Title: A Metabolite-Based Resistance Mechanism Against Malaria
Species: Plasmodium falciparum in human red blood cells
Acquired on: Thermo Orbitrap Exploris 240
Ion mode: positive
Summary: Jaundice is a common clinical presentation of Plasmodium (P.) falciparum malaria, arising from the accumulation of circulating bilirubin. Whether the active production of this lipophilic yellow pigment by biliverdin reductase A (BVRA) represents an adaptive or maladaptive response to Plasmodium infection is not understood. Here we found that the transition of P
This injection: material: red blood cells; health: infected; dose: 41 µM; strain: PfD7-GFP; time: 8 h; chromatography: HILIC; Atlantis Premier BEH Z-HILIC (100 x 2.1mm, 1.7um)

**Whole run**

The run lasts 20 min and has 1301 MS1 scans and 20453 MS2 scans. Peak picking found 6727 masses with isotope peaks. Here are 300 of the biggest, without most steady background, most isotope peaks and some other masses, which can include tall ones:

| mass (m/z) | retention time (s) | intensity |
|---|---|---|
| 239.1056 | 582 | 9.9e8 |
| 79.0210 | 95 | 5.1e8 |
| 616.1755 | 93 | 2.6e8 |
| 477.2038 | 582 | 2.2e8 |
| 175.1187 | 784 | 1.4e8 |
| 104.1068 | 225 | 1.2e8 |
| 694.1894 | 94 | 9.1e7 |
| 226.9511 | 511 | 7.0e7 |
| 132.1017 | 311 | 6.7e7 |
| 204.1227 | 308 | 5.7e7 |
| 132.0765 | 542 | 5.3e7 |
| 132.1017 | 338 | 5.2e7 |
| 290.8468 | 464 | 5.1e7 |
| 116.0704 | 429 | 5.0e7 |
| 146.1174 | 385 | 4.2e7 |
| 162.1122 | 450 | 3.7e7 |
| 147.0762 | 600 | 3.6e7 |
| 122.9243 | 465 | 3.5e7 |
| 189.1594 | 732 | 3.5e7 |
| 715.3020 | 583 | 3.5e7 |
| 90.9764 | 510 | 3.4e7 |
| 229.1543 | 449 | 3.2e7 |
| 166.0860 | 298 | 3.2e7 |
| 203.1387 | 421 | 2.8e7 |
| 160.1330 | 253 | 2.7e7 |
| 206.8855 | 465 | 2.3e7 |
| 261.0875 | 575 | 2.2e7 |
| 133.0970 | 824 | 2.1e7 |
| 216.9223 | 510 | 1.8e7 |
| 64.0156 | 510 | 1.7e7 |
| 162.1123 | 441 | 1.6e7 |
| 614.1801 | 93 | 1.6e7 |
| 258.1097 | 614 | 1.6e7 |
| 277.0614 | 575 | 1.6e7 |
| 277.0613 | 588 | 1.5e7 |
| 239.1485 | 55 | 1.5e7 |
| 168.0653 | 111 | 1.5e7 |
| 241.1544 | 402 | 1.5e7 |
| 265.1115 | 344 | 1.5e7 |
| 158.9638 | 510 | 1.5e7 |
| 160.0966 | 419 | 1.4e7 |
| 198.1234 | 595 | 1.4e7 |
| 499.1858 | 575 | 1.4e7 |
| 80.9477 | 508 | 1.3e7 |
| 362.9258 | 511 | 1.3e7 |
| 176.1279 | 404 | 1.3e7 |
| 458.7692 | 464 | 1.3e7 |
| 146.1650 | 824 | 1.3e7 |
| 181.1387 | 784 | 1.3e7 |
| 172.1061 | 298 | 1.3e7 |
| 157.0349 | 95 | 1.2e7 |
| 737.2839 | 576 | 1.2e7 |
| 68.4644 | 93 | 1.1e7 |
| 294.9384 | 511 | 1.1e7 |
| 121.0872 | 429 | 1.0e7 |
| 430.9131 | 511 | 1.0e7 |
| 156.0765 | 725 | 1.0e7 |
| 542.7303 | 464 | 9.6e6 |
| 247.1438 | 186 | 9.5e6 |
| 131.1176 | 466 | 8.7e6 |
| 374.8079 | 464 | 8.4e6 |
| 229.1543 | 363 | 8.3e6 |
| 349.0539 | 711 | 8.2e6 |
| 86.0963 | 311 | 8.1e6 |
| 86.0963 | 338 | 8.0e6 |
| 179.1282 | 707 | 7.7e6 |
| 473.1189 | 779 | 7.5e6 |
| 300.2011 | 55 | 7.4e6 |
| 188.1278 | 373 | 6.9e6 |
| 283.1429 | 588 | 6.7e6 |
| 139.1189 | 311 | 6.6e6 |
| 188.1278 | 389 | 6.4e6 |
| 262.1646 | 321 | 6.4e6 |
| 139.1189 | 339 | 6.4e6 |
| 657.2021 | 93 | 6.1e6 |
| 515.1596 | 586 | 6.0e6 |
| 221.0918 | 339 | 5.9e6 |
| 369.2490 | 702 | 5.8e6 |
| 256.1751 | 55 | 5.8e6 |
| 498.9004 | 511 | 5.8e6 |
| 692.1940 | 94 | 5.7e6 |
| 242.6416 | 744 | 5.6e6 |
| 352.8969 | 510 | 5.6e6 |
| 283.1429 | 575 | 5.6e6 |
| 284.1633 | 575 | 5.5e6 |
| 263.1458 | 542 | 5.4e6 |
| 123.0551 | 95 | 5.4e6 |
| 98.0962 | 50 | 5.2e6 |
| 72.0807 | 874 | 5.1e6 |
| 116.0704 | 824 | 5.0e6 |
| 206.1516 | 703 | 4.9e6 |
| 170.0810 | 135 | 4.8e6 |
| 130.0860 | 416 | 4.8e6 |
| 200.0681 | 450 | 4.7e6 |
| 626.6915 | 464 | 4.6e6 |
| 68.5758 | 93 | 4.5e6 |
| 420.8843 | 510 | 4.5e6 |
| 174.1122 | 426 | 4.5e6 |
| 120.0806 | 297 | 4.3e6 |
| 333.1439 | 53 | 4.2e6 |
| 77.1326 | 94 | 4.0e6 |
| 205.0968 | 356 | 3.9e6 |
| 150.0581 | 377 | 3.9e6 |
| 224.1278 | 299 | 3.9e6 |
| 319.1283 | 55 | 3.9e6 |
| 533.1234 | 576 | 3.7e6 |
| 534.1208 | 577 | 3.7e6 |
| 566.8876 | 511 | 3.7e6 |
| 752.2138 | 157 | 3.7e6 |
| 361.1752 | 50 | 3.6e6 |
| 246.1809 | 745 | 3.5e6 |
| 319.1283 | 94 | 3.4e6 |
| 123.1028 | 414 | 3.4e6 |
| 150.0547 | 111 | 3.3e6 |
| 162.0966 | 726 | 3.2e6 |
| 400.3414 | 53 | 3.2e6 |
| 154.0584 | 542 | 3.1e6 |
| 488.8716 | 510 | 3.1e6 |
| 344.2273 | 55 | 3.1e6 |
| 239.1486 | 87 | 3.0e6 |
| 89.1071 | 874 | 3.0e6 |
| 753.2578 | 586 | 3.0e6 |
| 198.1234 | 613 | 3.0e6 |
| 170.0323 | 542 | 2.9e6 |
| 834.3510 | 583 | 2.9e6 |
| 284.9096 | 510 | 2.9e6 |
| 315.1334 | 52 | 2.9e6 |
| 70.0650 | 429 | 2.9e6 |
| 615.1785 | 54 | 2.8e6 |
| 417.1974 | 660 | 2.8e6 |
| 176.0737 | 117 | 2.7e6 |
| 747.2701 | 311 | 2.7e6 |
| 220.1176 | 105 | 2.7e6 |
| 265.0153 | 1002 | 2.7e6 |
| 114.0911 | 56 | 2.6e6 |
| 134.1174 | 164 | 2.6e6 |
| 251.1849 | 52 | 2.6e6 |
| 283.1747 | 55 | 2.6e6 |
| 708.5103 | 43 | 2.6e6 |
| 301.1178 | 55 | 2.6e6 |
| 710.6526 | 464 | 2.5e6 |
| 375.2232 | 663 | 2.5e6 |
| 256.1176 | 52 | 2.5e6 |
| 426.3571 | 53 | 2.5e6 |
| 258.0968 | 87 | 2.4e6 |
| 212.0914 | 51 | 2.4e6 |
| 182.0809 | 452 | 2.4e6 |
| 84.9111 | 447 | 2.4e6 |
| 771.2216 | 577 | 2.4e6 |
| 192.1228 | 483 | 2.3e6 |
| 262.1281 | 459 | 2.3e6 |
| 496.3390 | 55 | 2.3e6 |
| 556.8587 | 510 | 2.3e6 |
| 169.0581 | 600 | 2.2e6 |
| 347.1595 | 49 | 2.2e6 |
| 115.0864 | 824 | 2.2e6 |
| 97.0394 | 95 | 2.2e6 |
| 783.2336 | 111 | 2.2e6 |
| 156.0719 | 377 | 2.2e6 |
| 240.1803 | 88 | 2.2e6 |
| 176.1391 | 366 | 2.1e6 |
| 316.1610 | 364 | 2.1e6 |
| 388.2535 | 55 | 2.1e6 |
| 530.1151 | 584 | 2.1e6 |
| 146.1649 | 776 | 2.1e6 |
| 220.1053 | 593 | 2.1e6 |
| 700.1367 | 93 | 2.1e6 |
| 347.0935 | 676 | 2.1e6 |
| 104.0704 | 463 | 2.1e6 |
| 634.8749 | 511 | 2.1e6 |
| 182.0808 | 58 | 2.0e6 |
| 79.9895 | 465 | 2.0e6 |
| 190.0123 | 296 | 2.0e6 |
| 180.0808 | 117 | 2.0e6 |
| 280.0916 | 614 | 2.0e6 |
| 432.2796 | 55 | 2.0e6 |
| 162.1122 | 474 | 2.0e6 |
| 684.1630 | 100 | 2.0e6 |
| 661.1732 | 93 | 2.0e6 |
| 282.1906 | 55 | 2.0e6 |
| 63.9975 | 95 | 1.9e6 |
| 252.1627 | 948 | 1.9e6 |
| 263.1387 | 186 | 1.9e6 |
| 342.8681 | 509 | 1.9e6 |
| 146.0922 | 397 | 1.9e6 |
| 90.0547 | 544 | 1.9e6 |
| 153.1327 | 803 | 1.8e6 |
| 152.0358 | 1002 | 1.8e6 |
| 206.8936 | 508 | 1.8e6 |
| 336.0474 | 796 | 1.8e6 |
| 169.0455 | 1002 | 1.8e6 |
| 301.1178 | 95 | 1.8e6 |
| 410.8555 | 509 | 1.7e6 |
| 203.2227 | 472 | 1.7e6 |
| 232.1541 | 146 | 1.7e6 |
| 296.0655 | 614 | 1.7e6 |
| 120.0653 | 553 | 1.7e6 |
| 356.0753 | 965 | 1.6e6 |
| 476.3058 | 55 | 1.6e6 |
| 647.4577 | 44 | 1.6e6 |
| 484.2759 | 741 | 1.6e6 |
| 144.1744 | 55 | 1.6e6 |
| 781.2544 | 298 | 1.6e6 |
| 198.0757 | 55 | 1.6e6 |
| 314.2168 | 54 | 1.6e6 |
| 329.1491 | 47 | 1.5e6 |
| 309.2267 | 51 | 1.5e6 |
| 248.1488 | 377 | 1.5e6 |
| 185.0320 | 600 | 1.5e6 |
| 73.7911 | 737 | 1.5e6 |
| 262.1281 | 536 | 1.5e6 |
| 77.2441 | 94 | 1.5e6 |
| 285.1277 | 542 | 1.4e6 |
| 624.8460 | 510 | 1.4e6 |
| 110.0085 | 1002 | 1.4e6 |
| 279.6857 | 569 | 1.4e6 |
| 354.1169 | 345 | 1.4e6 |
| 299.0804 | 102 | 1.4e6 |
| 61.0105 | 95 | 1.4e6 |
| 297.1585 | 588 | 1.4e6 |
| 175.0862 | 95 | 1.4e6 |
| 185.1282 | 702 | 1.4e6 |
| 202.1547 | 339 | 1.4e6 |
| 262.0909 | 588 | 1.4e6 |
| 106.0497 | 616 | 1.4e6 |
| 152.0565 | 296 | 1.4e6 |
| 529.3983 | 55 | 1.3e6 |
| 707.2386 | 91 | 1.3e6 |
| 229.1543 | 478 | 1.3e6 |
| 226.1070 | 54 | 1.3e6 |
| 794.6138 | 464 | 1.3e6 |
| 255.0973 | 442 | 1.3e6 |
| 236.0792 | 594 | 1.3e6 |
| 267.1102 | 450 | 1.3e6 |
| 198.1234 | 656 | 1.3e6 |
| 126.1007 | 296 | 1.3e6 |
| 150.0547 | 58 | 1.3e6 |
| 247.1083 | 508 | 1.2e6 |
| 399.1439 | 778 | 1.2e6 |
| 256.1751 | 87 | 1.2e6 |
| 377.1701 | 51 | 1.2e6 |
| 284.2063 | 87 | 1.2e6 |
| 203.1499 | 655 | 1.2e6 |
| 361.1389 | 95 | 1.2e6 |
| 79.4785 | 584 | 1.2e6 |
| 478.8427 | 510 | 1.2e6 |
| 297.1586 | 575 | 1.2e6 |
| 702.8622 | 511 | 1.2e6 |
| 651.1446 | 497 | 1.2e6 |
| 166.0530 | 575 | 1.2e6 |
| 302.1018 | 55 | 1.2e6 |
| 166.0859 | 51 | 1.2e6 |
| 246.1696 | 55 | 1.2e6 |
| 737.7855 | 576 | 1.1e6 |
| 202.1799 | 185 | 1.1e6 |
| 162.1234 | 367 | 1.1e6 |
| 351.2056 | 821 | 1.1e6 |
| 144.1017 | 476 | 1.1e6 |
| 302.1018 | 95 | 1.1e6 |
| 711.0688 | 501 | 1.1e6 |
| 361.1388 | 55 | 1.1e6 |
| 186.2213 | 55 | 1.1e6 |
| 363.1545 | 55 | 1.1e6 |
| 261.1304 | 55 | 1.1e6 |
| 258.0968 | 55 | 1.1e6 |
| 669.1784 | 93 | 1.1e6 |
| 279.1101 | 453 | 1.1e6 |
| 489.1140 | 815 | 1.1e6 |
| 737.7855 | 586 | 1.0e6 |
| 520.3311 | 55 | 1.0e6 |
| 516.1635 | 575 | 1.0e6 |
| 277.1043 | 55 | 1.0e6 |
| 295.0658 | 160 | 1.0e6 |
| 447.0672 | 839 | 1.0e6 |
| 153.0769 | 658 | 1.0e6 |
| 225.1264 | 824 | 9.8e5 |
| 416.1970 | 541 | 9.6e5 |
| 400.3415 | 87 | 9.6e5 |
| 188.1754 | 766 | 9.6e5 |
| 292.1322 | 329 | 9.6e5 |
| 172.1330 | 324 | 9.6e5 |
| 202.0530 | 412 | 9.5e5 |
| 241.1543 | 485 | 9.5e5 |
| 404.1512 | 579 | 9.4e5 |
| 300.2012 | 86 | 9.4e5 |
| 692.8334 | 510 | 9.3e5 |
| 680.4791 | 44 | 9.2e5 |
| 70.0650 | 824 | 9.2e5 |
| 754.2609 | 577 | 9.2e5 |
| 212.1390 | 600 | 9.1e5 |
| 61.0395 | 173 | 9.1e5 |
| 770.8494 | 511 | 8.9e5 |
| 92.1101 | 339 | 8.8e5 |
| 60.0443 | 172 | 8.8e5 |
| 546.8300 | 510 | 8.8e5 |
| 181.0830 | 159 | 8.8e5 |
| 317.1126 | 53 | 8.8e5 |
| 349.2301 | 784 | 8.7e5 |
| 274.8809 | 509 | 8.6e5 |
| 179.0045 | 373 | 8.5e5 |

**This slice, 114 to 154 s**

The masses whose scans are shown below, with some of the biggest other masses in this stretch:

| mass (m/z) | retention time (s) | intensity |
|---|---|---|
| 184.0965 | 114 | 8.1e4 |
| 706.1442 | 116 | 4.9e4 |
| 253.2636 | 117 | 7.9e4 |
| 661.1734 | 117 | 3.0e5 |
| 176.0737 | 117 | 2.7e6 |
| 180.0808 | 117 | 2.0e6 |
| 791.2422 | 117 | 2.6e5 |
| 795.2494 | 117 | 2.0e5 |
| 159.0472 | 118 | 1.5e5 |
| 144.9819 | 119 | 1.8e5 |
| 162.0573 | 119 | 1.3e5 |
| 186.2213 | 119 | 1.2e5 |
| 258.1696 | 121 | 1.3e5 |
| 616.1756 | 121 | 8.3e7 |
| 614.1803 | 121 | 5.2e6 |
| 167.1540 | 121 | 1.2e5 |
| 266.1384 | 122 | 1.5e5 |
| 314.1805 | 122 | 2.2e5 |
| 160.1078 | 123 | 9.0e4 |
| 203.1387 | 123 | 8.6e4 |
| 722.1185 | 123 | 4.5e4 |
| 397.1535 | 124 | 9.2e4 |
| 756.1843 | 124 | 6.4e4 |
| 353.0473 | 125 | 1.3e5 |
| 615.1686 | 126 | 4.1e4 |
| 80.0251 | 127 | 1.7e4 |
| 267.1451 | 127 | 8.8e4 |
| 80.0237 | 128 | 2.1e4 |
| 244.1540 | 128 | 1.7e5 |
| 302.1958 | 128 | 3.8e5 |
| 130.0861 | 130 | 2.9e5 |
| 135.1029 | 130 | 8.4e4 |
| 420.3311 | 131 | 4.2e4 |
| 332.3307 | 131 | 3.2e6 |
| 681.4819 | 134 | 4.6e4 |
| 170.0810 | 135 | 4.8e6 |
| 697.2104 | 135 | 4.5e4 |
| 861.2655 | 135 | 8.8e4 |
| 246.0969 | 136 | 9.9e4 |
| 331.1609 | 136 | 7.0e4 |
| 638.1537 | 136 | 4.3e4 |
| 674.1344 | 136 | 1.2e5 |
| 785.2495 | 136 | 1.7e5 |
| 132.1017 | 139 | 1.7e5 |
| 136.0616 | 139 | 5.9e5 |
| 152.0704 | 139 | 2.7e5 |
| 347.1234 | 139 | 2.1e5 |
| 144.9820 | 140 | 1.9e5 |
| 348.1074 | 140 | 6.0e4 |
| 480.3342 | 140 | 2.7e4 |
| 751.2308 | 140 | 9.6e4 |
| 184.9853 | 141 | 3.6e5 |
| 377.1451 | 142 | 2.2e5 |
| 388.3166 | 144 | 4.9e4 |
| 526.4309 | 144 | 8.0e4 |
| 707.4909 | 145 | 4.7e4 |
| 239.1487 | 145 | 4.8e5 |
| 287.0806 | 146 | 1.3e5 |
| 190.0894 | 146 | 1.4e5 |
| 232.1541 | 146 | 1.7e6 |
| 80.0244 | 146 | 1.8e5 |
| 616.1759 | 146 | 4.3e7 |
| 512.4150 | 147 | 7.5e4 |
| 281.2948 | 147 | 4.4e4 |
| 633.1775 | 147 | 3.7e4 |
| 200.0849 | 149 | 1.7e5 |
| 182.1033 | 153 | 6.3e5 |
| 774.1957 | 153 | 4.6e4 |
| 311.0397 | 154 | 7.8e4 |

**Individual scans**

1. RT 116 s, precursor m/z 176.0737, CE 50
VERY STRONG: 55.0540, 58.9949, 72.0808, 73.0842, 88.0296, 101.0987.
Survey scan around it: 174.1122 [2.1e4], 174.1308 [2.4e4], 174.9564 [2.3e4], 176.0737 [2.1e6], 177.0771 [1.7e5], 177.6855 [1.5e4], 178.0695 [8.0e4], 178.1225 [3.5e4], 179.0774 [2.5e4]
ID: Ion formula probably C7H14NO2S+. Estimated probability 0.52. Likely class: Carboxylic acids and derivatives.
Annotated peaks:
- m/z 55.0540 C4H7+
- m/z 58.9949 C2H3S+
- m/z 72.0808 C4H10N+
Chance of each structure for C7H13NO2S [M+H]+:
- 2-propyl-1,3-thiazolidine-4-carboxylic acid, CCCC1NC(C(=O)O)CS1: 0.14
- 2-(ethanethioylamino)-3-methylbutanoic acid, CC(=S)NC(C(=O)O)C(C)C: 0.04
- not listed: 0.82

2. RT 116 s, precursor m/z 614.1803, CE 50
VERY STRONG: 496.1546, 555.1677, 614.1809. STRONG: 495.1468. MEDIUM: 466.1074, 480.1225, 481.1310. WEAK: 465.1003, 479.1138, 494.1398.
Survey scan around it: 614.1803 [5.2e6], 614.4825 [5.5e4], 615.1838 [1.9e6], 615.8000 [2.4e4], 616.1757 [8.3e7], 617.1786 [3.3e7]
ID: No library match. Formula candidates: C37H28NO8+ 0.52. The first would be C37H27NO8 as [M+H]+. Assuming C37H28NO8+: assigned product ions: 496.1546 C33H22NO4+, 494.1398 C33H20NO4+, 480.1225 C32H18NO4+, 466.1074 C31H16NO4+.

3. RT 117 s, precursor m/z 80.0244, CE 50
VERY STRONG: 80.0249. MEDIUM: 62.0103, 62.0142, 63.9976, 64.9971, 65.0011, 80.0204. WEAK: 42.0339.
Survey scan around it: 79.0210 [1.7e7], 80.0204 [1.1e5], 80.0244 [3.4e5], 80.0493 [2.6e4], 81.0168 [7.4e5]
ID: The ion is C2H7OS+. The selected precursor is its M+1 isotope peak.

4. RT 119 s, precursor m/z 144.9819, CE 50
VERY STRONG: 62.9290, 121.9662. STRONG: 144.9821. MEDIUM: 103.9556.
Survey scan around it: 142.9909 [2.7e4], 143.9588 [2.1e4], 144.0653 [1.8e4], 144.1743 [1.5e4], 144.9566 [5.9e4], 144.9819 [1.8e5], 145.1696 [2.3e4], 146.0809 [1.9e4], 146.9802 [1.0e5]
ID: Likely inorganic or metal-containing ion. This scan alone may not settle the call. Estimated probability 0.78.

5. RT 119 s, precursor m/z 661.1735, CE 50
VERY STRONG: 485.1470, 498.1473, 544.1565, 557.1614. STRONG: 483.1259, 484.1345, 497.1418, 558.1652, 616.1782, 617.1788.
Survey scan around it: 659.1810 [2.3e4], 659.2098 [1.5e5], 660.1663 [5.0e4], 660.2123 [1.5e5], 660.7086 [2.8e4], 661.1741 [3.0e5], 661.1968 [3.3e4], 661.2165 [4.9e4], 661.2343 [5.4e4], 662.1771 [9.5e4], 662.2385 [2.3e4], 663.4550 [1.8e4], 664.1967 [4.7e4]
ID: Ion formula probably C29H34NaO16+. This scan alone may not settle the call.

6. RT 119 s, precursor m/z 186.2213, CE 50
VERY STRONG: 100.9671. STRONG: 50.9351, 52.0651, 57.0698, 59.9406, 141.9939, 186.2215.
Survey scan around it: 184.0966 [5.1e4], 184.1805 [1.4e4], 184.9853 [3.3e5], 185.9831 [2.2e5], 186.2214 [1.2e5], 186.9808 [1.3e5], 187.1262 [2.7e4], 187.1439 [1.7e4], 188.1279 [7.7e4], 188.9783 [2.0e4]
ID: Ion formula probably C12H28N+. Much of the strong signal is not assigned to this ion. The spectrum may be mixed.

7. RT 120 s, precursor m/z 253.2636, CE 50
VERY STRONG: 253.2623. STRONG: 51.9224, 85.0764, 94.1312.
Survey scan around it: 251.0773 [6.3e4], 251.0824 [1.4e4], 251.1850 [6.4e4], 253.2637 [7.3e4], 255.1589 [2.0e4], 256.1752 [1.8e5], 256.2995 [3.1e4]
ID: Ion formula probably C16H33N2+. This scan alone may not settle the call.

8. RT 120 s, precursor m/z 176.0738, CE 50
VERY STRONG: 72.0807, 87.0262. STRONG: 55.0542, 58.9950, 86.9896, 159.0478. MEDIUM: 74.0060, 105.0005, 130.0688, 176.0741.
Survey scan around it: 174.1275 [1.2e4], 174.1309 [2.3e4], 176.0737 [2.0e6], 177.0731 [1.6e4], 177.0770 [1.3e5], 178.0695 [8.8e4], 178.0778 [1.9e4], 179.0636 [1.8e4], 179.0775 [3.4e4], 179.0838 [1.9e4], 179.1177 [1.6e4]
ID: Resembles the [M+H]+ spectrum of S-allyl-L-cysteine (C=CCSCC(N)C(=O)O, m/z 162.0583); the precursor differs by +CH2. So [M+H]+ of C7H13NO2S. The formula is firmer than the structure.
Annotated peaks:
- m/z 55.0542 C4H7+
- m/z 58.9950 C2H3S+
- m/z 74.0060 C2H4NS+
- m/z 86.9896 C3H3OS+ loss of C4H11NO
- m/z 87.0262 C4H7S+ loss of C3H7NO2
- m/z 130.0688 C6H12NS+ loss of CH2O2
- m/z 159.0478 C7H11O2S+ loss of NH3
- m/z 176.0741 C7H14NO2S+ precursor

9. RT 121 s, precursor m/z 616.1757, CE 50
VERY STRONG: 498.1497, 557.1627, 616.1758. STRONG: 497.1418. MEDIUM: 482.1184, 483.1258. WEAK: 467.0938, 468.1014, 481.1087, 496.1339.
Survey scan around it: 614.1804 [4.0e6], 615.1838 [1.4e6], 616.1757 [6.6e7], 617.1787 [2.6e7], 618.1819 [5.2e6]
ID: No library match. Formula candidates: C24H36NNaO14P+ 0.35.

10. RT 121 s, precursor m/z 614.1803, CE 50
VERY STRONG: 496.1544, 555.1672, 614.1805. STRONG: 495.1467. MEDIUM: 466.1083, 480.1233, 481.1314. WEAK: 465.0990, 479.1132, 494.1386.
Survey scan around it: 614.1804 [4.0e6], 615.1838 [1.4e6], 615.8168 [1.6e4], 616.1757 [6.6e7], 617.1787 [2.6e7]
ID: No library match. No formula scored well.

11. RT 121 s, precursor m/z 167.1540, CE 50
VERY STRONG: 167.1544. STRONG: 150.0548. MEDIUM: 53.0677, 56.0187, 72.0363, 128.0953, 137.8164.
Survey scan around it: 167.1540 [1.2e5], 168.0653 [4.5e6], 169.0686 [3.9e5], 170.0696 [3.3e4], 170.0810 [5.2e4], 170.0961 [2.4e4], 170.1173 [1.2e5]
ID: Ion formula probably C10H19N2+. Another ion of the same compound would help confirm this. Much of the strong signal is not assigned to this ion.

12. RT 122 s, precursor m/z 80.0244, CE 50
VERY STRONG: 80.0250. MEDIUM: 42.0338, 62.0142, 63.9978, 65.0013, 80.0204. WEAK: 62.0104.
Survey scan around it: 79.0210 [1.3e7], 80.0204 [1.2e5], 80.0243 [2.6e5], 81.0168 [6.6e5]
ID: The ion is C2H7OS+. The selected precursor is its M+1 isotope peak.

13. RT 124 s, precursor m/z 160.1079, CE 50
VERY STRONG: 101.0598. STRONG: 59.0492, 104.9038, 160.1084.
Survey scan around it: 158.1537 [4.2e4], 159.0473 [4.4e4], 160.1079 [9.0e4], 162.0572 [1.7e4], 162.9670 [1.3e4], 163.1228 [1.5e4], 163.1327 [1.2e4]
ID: Ion C6H14N3O2+, likely [M+H]+ of C6H13N3O2; structure open. Estimated probability 0.90.
Annotated peaks:
- m/z 59.0492 C3H7O+
- m/z 101.0598 C5H9O2+ loss of CH5N3
- m/z 160.1084 C6H14N3O2+ precursor

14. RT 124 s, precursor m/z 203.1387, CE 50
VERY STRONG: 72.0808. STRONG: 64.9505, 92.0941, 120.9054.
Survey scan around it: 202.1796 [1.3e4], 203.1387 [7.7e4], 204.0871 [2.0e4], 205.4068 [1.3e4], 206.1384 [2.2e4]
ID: The ion is C9H19N2O3+. Estimated probability 0.95. Likely class: Carboxylic acids and derivatives.
Annotated peaks:
- m/z 72.0808 C4H10N+

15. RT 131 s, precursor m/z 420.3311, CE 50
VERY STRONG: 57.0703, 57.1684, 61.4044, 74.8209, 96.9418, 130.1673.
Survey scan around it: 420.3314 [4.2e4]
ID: Ion formula probably C22H46NO6+. Much of the strong signal is not assigned to this ion.

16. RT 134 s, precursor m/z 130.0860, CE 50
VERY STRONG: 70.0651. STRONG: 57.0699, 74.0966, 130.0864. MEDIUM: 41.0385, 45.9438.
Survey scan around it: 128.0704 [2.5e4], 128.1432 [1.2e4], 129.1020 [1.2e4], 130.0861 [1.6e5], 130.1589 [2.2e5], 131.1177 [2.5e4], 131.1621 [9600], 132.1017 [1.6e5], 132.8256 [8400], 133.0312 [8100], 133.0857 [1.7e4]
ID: Ion C6H12NO2+, likely [M+H]+ of C6H11NO2; structure open. Estimated probability 0.97.
Annotated peaks:
- m/z 41.0385 C3H5+ loss of C3H7NO2
- m/z 57.0699 C4H9+ loss of C2H3NO2
- m/z 70.0651 C4H8N+ loss of C2H4O2
- m/z 74.0966 C4H12N+ loss of C2O2
- m/z 130.0864 C6H12NO2+ precursor
Chance of each structure for C6H11NO2 [M+H]+:
- O=C(O)CC1CCCN1: 0.05
- Methyl D-prolinate, COC(=O)C1CCCN1: 0.05
- not listed: 0.90

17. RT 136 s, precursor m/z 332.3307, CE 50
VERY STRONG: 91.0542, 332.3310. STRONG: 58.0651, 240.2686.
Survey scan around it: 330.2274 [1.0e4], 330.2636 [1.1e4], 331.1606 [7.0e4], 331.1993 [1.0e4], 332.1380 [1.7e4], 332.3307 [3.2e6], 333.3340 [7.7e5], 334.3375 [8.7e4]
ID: The ion is C23H42N+. Estimated probability 1.00. Likely class: Benzene and substituted derivatives.
Annotated peaks:
- m/z 58.0651 C3H8N+
- m/z 91.0542 C7H7+
- m/z 240.2686 C16H34N+ loss of C7H8
- m/z 332.3310 C23H42N+ precursor

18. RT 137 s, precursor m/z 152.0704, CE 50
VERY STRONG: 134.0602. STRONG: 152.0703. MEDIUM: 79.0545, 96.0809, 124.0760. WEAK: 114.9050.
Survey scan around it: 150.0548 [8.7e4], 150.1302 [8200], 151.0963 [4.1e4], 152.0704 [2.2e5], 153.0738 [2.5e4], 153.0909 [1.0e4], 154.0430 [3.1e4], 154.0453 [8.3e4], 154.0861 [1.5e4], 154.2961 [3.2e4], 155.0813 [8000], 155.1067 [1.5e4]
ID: The ion is C8H10NO2+. Estimated probability 1.00.
Annotated peaks:
- m/z 79.0545 C6H7+ loss of C2H3NO2
- m/z 96.0809 C6H10N+ loss of C2O2
- m/z 124.0760 C7H10NO+ loss of CO
- m/z 134.0602 C8H8NO+ loss of H2O
- m/z 152.0703 C8H10NO2+ precursor

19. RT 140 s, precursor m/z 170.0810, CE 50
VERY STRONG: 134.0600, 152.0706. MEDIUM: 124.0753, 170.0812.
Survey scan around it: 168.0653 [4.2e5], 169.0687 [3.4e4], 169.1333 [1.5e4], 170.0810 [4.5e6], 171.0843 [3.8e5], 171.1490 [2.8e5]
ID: [M+H]+ of pyridoxine (C8H11NO3); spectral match. Cc1ncc(CO)c(CO)c1O.
Annotated peaks:
- m/z 124.0753 C7H10NO+ loss of CH2O2
- m/z 134.0600 C8H8NO+ loss of 2 H2O
- m/z 152.0706 C8H10NO2+ loss of H2O
- m/z 170.0812 C8H12NO3+ precursor

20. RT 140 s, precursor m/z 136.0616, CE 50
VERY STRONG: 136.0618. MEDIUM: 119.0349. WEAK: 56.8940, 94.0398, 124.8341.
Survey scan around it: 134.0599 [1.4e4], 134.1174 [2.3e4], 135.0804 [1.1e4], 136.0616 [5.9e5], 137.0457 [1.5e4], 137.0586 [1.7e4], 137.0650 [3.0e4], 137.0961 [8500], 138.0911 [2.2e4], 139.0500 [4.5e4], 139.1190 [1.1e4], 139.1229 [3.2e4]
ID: The ion is C5H6N5+. Estimated probability 1.00.
Annotated peaks:
- m/z 94.0398 C4H4N3+ loss of CH2N2
- m/z 119.0349 C5H3N4+ loss of NH3
- m/z 136.0618 C5H6N5+ precursor

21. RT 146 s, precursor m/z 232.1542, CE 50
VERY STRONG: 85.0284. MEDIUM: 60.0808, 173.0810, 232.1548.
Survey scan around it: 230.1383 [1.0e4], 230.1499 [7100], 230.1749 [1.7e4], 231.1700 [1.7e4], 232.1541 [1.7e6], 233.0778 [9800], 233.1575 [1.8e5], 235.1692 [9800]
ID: CAR 4:0, C11H21NO4, [M+H]+; acylcarnitine by its class-specific fragments.
Annotated peaks:
- m/z 60.0808 C3H10N+
- m/z 85.0284 C4H5O2+
- m/z 173.0810 C8H13O4+ loss of C3H9N
- m/z 232.1548 C11H22NO4+ precursor

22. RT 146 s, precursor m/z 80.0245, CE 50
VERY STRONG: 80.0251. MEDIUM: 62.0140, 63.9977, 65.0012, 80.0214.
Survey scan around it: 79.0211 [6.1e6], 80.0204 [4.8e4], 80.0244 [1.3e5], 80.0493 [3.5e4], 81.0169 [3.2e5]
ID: The ion is C2H7OS+. The selected precursor is its M+1 isotope peak.

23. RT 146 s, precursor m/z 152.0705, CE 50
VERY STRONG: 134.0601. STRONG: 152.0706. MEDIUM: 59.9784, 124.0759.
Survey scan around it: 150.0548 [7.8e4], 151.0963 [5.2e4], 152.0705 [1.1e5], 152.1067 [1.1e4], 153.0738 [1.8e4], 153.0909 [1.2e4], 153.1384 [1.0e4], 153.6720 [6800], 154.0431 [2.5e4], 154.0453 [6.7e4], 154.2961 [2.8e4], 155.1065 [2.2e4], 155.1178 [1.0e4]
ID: Elutes with scan 19, and together they fit one molecule, C8H11NO3, as [M+H]+ there and [M+H-H2O]+ here. That would make the ion C8H10NO2+.
Annotated peaks:
- m/z 124.0759 C7H10NO+ loss of CO
- m/z 134.0601 C8H8NO+ loss of H2O
- m/z 152.0706 C8H10NO2+ precursor

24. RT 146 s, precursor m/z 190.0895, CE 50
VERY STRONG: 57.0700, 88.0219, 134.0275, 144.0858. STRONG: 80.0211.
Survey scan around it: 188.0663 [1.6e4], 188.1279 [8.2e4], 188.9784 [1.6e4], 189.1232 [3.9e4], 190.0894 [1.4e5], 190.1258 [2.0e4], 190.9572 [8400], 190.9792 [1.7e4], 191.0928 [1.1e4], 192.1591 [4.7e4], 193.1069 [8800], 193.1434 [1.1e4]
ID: Ion C8H16NO2S+, likely [M+H]+ of C8H15NO2S; structure open. Estimated probability 0.80. Likely class: Carboxylic acids and derivatives.
Annotated peaks:
- m/z 57.0700 C4H9+
- m/z 88.0219 C3H6NS+
- m/z 134.0275 C4H8NO2S+ loss of C4H8

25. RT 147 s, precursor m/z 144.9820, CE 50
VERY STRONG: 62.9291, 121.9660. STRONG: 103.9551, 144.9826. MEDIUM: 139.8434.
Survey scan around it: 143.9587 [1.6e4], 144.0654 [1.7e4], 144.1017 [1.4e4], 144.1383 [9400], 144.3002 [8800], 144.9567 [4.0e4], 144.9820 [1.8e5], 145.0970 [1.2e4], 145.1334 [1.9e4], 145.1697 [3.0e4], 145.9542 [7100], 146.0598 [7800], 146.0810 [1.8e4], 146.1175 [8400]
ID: Likely inorganic or metal-containing ion. Estimated probability 0.65.

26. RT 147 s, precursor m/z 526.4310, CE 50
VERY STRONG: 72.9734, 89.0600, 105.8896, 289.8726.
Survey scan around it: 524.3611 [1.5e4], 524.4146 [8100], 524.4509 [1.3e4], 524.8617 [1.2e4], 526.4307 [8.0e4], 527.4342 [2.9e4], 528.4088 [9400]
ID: Ion formula probably C27H60NO8+. This scan alone may not settle the call. Much of the strong signal is not assigned to this ion.

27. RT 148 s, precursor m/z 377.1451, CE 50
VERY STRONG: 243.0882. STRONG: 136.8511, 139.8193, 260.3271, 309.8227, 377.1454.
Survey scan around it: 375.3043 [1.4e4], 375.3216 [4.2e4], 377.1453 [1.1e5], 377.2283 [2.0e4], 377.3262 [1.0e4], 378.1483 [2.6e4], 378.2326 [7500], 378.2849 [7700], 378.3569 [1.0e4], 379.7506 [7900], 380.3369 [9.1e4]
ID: Likely Riboflavin, Cc1cc2nc3c(=O)[nH]c(=O)nc-3n(CC(O)C(O)C(O)CO)c2cc1C (C17H20N4O6, [M+H]+).

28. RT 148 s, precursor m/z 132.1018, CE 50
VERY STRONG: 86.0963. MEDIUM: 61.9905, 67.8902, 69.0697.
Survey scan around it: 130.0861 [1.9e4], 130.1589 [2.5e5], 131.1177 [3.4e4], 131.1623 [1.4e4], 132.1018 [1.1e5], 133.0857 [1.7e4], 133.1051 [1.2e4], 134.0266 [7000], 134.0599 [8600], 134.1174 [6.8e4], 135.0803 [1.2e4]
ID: Ion C6H14NO2+, likely [M+H]+ of C6H13NO2; structure open. Estimated probability 0.94. Likely class: Carboxylic acids and derivatives.
Annotated peaks:
- m/z 69.0697 C5H9+ loss of CH5NO2
- m/z 86.0963 C5H12N+ loss of CH2O2
Chance of each structure for C6H13NO2 [M+H]+:
- Leucine, CC(C)CC(N)C(=O)O: 0.34
- Isoleucine, CCC(C)C(N)C(=O)O: 0.09
- Norleucine, CCCCC(N)C(=O)O: 0.05
- not listed: 0.52

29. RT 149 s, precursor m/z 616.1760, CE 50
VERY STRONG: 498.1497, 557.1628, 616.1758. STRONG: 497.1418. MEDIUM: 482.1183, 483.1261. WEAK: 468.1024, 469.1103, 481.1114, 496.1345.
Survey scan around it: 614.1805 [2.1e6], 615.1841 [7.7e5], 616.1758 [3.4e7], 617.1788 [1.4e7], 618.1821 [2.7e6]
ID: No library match. Formula candidates: C28H30N3O13+ 0.39.

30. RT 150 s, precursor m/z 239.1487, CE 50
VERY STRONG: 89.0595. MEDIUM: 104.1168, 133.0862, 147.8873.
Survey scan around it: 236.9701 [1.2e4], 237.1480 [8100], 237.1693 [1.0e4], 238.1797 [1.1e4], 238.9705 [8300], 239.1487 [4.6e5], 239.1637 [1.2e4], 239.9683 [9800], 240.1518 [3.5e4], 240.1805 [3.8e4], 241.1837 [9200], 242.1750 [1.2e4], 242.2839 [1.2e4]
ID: [M+H]+ of C10H22O6; best candidate, uncertain: pentaethylene glycol, OCCOCCOCCOCCOCCO. Estimated probability 0.52.
Annotated peaks:
- m/z 89.0595 C4H9O2+
- m/z 133.0862 C6H13O3+
Chance of each structure for C10H22O6 [M+H]+:
- pentaethylene glycol, OCCOCCOCCOCCOCCO: 0.52
- not listed: 0.48

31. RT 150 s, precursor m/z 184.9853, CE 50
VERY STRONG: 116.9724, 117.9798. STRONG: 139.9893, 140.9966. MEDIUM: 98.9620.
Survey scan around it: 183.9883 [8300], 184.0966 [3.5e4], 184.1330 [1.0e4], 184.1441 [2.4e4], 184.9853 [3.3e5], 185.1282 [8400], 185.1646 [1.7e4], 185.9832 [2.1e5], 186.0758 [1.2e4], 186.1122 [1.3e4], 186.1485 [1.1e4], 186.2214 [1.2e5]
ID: Likely inorganic or metal-containing ion. Estimated probability 0.80.

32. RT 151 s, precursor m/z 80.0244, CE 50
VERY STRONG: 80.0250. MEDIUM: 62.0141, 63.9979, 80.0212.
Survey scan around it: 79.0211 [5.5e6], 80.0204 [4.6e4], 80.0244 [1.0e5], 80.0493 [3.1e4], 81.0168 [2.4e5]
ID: Likely Dimethyl sulfoxide, C[S+](C)[O-] (C2H6OS, [M+H]+). The selected precursor is its M+1 isotope peak. Estimated probability 0.84.

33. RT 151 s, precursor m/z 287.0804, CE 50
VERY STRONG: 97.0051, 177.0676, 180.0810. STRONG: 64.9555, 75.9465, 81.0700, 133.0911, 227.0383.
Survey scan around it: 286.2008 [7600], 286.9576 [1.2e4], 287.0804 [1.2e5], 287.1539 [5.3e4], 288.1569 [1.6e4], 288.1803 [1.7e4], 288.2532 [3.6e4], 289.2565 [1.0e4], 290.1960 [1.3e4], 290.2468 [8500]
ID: [M+H]+ of C9H20O6P2; best candidate, uncertain: CCC1(COP(C)(=O)OC)COP(C)(=O)OC1. This scan alone may not settle the call. Estimated probability 0.65.
Annotated peaks:
- m/z 81.0700 C6H9+
- m/z 97.0051 CH6O3P+
- m/z 177.0676 C7H14O3P+
Chance of each structure for C9H20O6P2 [M+H]+:
- CCC1(COP(C)(=O)OC)COP(C)(=O)OC1: 0.65
- not listed: 0.35

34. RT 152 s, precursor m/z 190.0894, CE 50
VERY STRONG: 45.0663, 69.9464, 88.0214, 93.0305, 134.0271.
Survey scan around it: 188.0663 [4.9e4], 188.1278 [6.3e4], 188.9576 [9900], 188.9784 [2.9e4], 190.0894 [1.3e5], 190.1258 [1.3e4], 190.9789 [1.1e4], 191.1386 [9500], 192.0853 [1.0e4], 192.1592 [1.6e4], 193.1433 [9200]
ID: Ion C8H16NO2S+, likely [M+H]+ of C8H15NO2S; structure open. Estimated probability 0.90. Likely class: Carboxylic acids and derivatives.
Annotated peaks:
- m/z 88.0214 C3H6NS+
- m/z 134.0271 C4H8NO2S+ loss of C4H8

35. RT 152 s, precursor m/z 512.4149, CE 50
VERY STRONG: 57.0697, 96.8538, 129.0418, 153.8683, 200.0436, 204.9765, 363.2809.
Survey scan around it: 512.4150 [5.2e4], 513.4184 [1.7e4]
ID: Ion formula probably C26H58NO8+. This scan alone may not settle the call. Much of the strong signal is not assigned to this ion.

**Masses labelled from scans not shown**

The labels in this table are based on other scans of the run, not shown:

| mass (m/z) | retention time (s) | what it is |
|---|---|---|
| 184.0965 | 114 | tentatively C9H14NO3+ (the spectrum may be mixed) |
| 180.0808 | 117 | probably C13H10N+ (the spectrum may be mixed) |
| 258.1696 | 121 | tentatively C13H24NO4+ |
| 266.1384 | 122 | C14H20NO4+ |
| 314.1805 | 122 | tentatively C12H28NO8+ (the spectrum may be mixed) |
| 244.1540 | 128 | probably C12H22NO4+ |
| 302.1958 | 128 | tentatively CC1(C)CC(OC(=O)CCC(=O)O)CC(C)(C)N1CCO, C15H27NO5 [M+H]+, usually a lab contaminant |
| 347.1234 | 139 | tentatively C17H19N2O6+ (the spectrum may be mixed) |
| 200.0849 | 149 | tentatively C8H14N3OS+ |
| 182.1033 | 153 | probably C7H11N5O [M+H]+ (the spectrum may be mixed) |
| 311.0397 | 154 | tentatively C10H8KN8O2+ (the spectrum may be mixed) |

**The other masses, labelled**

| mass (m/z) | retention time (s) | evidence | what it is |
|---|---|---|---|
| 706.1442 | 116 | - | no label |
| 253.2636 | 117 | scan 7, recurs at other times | tentatively C16H33N2+ (perhaps background, or a peak's tail) |
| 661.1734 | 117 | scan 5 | tentatively C29H34NaO16+ |
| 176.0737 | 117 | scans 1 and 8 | probably C7H13NO2S [M+H]+ |
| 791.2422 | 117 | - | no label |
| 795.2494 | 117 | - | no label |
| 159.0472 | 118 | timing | probably [M+H-NH3]+ of the molecule that gives 176.0737 (C7H13NO2S) |
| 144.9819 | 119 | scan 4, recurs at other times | probably an inorganic or metal-containing ion (perhaps background, or a peak's tail) |
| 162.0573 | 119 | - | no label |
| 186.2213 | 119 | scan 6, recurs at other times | tentatively C12H28N+ (the spectrum may be mixed) (perhaps background, or a peak's tail) |
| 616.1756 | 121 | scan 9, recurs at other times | no label (perhaps background, or a peak's tail) |
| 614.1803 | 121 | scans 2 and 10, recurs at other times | no label (perhaps background, or a peak's tail) |
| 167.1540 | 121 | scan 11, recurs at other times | tentatively C10H19N2+ (the spectrum may be mixed) (perhaps background, or a peak's tail) |
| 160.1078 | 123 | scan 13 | probably C6H13N3O2 [M+H]+ |
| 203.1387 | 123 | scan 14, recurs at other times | C9H19N2O3+ (perhaps background, or a peak's tail) |
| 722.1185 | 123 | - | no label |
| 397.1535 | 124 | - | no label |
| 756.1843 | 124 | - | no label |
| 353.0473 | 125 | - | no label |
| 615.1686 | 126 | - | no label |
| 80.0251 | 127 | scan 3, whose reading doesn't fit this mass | no label |
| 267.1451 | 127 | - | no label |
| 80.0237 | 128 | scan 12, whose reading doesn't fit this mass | no label |
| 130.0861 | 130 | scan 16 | probably C6H11NO2 [M+H]+ |
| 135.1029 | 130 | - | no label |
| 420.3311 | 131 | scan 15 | tentatively C22H46NO6+ (the spectrum may be mixed) |
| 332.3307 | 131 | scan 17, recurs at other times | C23H42N+ (perhaps background, or a peak's tail) |
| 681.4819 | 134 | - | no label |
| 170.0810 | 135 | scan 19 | putatively pyridoxine, C8H11NO3 [M+H]+ |
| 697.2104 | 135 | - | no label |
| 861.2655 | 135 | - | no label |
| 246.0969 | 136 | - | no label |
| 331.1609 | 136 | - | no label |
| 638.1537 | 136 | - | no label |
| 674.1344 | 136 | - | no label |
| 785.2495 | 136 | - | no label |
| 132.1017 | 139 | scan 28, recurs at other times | probably C6H13NO2 [M+H]+ (perhaps background, or a peak's tail) |
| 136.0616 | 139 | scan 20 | C5H6N5+ |
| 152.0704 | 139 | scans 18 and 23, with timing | probably [M+H-H2O]+ of the molecule that gives 170.0810 (putatively pyridoxine) |
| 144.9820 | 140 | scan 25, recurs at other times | probably an inorganic or metal-containing ion (perhaps background, or a peak's tail) |
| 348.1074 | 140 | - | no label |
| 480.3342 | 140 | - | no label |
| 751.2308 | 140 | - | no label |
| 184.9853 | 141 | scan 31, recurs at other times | probably an inorganic or metal-containing ion (perhaps background, or a peak's tail) |
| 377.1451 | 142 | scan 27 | likely Riboflavin, C17H20N4O6 [M+H]+ |
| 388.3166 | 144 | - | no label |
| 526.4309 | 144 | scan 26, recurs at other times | tentatively C27H60NO8+ (the spectrum may be mixed) (perhaps background, or a peak's tail) |
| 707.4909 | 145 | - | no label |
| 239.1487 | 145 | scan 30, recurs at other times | tentatively pentaethylene glycol, C10H22O6 [M+H]+, usually a lab contaminant (perhaps background, or a peak's tail) |
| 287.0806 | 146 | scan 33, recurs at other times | tentatively CCC1(COP(C)(=O)OC)COP(C)(=O)OC1, C9H20O6P2 [M+H]+, usually a lab contaminant (perhaps background, or a peak's tail) |
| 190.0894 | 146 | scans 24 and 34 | probably C8H15NO2S [M+H]+ |
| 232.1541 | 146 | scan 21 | CAR 4:0, C11H21NO4 [M+H]+ |
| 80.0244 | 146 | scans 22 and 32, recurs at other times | perhaps an isotope peak of C2H7OS+ (perhaps background, or a peak's tail) |
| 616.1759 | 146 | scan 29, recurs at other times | no label (perhaps background, or a peak's tail) |
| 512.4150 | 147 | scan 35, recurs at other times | tentatively C26H58NO8+ (the spectrum may be mixed) (perhaps background, or a peak's tail) |
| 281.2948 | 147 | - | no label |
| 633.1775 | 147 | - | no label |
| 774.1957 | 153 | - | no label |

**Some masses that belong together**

- At 117 s, 2 masses probably come from one molecule, C7H13NO2S: 176.0737 [M+H]+ and 159.0472 [M+H-NH3]+.
- At 135 s, 2 masses probably come from one molecule, putatively pyridoxine (C8H11NO3): 170.0810 [M+H]+ and 152.0704 [M+H-H2O]+.